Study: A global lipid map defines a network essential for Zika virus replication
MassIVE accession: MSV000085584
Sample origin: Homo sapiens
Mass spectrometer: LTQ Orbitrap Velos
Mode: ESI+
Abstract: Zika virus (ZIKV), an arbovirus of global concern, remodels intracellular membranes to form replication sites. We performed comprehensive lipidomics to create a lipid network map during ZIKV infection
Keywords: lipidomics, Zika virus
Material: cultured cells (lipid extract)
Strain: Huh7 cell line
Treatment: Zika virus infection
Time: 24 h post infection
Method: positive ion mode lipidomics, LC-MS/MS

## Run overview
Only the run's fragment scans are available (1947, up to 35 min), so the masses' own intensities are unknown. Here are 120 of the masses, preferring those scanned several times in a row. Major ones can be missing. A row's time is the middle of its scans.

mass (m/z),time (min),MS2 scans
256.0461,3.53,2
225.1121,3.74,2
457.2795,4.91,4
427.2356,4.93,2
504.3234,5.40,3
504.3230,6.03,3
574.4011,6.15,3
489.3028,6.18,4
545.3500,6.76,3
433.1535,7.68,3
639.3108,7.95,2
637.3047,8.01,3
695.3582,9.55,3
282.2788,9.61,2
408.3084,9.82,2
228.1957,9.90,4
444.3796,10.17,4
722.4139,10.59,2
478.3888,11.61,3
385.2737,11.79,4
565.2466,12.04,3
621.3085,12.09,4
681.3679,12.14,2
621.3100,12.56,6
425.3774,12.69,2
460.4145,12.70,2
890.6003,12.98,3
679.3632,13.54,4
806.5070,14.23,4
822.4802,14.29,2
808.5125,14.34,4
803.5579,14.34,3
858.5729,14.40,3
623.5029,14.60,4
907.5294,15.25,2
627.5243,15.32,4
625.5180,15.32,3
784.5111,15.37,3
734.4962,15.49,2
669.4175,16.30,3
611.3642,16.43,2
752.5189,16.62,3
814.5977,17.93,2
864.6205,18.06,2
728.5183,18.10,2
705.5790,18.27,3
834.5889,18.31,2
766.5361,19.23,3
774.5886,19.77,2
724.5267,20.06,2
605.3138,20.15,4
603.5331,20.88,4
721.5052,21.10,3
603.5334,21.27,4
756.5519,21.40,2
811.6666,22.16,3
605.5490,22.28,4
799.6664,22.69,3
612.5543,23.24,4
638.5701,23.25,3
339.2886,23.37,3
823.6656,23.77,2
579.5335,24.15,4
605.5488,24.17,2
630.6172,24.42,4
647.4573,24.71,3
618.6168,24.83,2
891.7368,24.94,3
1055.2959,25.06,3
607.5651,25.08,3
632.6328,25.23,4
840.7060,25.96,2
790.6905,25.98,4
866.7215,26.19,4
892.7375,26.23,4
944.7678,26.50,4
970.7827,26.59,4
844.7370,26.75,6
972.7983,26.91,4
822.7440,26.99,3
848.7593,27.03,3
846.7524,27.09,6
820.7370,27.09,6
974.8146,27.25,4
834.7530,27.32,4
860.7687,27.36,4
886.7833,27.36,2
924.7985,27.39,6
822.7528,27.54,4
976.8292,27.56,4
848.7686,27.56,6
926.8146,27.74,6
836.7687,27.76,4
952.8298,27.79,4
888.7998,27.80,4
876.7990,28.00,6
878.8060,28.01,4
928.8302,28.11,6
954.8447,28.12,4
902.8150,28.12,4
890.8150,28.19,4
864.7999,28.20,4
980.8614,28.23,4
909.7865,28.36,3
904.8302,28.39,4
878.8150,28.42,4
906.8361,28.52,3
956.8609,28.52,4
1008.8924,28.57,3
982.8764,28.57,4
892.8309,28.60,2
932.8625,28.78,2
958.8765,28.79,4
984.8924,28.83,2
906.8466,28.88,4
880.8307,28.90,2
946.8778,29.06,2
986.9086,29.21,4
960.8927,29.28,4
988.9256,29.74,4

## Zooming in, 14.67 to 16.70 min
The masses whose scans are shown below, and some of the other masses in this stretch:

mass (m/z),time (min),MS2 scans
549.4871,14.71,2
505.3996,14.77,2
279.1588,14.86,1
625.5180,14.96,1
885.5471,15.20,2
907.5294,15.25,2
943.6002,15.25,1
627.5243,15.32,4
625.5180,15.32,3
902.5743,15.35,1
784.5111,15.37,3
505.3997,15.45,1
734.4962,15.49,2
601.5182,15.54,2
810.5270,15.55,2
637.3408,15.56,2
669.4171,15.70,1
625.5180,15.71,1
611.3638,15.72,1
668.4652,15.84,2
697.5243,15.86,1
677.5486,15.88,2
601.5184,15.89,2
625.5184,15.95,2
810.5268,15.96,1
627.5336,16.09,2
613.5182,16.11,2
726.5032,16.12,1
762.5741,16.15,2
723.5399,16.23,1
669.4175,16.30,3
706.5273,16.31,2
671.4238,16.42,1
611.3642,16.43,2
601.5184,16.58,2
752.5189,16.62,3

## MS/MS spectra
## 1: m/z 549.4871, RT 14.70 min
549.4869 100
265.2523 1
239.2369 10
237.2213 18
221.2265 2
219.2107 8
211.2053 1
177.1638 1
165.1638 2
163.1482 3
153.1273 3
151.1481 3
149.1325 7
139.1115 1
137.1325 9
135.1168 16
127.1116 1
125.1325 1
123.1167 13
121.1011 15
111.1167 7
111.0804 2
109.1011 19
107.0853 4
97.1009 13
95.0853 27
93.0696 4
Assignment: Ion C35H65O4+, likely [M+H-H2O]+ of C35H66O5; structure open.

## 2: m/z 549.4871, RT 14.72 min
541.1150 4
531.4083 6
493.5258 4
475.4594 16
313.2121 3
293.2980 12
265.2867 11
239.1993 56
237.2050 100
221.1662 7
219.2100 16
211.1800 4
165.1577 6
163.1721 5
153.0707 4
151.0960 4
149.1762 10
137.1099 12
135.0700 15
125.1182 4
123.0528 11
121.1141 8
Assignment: The ion is C35H65O4+. A better scan would help confirm this.

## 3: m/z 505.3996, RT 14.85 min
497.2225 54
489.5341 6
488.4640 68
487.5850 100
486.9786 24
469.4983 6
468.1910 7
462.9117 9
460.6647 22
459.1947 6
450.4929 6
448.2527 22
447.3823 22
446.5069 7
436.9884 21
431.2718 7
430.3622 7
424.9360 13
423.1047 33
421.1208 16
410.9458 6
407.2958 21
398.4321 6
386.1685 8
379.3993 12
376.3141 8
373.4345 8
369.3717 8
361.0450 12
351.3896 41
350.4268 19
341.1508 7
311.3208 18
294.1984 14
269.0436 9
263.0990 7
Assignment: Best ion formula, uncertain: C30H53N2O4+. A better scan would help confirm this. Much of the strong signal is not assigned to this ion.

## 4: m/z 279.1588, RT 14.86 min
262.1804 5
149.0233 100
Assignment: Ion C16H23O4+, likely [M+H]+ of C16H22O4; structure open.

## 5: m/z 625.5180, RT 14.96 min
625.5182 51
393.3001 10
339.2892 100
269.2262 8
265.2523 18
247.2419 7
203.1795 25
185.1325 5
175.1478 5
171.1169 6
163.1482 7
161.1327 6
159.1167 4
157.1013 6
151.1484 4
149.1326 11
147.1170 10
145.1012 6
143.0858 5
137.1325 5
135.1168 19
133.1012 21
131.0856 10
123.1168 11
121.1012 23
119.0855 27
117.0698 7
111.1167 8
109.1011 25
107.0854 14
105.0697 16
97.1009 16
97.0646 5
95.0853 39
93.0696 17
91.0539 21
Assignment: Ion C41H69O4+, likely [M+H-H2O]+ of C41H70O5; structure open.

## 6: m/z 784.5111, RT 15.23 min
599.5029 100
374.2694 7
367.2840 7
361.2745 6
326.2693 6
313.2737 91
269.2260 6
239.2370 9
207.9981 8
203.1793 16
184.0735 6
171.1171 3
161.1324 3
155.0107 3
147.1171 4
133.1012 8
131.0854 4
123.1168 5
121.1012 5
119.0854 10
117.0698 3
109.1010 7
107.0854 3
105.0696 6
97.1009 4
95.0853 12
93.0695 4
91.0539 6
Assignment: phosphatidylserine; PS 36:4; C42H74NO10P; [M+H]+.

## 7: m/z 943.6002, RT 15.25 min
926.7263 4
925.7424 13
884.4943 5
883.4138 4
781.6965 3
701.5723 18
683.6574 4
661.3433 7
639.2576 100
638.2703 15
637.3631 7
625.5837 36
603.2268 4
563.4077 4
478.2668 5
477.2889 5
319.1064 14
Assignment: Best ion formula, uncertain: C49H88N2O13P+. Another ion of the same compound would help confirm this. Much of the strong signal is not assigned to this ion.

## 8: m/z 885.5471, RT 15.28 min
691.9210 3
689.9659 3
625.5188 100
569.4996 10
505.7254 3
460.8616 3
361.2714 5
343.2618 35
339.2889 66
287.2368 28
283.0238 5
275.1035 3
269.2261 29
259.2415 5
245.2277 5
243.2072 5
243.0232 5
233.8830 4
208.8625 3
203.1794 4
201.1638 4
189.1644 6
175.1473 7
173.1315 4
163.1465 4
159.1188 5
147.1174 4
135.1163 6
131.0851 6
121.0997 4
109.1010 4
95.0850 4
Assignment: Fragment formulas: 625.5188 C41H69O4+, 343.2618 C23H35O2+, 339.2889 C21H39O3+. Ion C47H82O13P+, likely [M+H]+ of C47H81O13P; structure open.

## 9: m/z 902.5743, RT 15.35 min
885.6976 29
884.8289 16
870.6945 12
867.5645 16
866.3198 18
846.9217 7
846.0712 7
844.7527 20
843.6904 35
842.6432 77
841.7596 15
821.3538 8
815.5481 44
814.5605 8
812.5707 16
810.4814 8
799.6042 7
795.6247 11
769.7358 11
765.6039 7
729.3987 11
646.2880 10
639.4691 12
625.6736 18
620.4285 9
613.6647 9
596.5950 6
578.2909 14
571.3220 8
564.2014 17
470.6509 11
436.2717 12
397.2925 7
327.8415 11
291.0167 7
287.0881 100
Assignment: Best ion formula, uncertain: C47H85NO13P+.

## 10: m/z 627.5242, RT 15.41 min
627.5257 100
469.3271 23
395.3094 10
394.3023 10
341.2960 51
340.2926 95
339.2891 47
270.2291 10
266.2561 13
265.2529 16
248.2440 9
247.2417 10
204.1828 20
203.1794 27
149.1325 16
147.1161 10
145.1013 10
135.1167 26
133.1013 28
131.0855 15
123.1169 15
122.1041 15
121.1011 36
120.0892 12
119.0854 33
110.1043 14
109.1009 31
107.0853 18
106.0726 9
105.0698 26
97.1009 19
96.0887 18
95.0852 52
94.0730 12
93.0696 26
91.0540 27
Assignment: Best ion formula, uncertain: C41H69O4+. The selected precursor is its M+2 isotope peak.

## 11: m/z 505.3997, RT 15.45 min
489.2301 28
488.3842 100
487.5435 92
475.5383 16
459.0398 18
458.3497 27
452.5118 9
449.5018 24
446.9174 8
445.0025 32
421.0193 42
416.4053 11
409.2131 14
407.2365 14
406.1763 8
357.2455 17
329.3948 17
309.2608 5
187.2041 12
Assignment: Best ion formula, uncertain: C30H53N2O4+. A better scan would help confirm this. Much of the strong signal is not assigned to this ion.

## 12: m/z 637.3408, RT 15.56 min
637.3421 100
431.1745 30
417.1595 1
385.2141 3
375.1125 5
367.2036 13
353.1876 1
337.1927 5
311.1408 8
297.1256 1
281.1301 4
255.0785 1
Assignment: Ranked ion formulas (unconfirmed): C34H55O7P2+ 0.67. If right, neutral C34H54O7P2, [M+H]+.

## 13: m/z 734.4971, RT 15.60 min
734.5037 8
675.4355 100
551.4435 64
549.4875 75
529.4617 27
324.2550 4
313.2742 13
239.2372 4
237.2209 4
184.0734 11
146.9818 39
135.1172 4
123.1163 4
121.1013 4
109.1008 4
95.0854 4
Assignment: Best ion formula, uncertain: C38H73NO10P+. A better scan would help confirm this.

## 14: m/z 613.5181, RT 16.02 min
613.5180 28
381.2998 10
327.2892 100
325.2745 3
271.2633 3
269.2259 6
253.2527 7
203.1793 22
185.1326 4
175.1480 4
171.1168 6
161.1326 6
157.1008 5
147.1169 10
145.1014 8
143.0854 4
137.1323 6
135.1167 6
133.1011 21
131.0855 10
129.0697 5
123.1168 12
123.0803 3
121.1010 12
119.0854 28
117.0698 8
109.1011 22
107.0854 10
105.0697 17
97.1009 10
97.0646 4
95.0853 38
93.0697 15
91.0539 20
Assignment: Best ion formula, uncertain: C40H69O4+.

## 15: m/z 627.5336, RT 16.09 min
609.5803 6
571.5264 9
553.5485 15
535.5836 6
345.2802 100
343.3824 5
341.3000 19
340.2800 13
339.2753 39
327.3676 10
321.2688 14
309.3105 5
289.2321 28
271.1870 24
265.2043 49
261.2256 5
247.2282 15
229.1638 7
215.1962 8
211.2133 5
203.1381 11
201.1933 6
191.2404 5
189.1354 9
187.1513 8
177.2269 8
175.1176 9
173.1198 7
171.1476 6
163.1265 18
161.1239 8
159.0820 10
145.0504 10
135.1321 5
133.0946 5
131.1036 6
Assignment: Best ion formula, uncertain: C41H71O4+. Much of the strong signal is not assigned to this ion.

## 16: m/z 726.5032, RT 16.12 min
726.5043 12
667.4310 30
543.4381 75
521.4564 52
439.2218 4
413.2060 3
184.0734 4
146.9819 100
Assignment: Mass differences fit C3H9N to 667.4310. Ion C38H74NNaO8P+, likely [M+Na]+ of C38H74NO8P; structure open.

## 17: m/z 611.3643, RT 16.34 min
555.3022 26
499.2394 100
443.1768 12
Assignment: Mass differences fit C4H8 to 555.3022. Best ion formula, uncertain: C40H52O3P+.
Chance of each structure for C40H51O3P [M+H]+: CC(C)(C)c1ccc(OP(Oc2ccc(-c3ccccc3)cc2)Oc2ccc(C(C)(C)C)cc2C(C)(C)C)c(C(C)(C)C)c1 (in silico) (0.10) | other (0.90)

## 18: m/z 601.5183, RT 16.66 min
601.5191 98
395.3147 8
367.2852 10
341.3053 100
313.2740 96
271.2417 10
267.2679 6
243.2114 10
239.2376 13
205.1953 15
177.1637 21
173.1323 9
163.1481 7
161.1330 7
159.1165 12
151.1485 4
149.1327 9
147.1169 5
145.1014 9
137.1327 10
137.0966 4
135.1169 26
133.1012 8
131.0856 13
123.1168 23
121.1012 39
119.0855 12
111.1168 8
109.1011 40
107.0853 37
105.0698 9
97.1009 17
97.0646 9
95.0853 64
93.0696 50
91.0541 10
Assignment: Best ion formula, uncertain: C39H69O4+.

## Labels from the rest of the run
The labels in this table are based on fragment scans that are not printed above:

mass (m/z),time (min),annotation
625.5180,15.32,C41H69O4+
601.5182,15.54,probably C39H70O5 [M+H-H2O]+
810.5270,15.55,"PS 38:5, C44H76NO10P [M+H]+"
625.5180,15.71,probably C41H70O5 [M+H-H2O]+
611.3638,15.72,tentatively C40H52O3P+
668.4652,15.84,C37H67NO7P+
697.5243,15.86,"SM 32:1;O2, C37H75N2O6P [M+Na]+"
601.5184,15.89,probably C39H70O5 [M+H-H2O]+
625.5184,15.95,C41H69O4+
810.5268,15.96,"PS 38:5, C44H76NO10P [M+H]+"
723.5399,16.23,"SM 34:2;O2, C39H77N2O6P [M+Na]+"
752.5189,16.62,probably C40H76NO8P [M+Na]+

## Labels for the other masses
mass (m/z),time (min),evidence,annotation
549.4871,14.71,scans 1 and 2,probably C35H66O5 [M+H-H2O]+
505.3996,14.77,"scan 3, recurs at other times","tentatively C30H53N2O4+ (the spectrum may be mixed) (perhaps background, or a peak's tail)"
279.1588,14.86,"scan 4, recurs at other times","probably C16H22O4 [M+H]+ (perhaps background, or a peak's tail)"
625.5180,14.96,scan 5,probably C41H70O5 [M+H-H2O]+
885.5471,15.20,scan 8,probably C47H81O13P [M+H]+
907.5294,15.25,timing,probably [M+Na]+ of the molecule that gives 885.5471 (C47H81O13P)
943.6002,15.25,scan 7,tentatively C49H88N2O13P+ (the spectrum may be mixed)
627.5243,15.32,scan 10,perhaps an isotope peak of C41H69O4+
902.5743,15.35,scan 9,tentatively C47H85NO13P+
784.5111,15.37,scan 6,"PS 36:4, C42H74NO10P [M+H]+"
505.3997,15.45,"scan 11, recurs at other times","tentatively C30H53N2O4+ (the spectrum may be mixed) (perhaps background, or a peak's tail)"
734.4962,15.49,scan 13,tentatively C38H73NO10P+
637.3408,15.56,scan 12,no label
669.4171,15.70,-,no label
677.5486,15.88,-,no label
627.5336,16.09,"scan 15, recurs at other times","tentatively C41H71O4+ (the spectrum may be mixed) (perhaps background, or a peak's tail)"
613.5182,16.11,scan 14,tentatively C40H69O4+
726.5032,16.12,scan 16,probably C38H74NO8P [M+Na]+
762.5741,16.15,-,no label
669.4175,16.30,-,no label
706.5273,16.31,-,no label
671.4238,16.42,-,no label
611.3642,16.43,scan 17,tentatively C40H52O3P+
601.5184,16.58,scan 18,tentatively C39H69O4+

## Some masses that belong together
- At 15.20 min, 2 masses probably come from one molecule, C47H81O13P: 885.5471 [M+H]+ and 907.5294 [M+Na]+.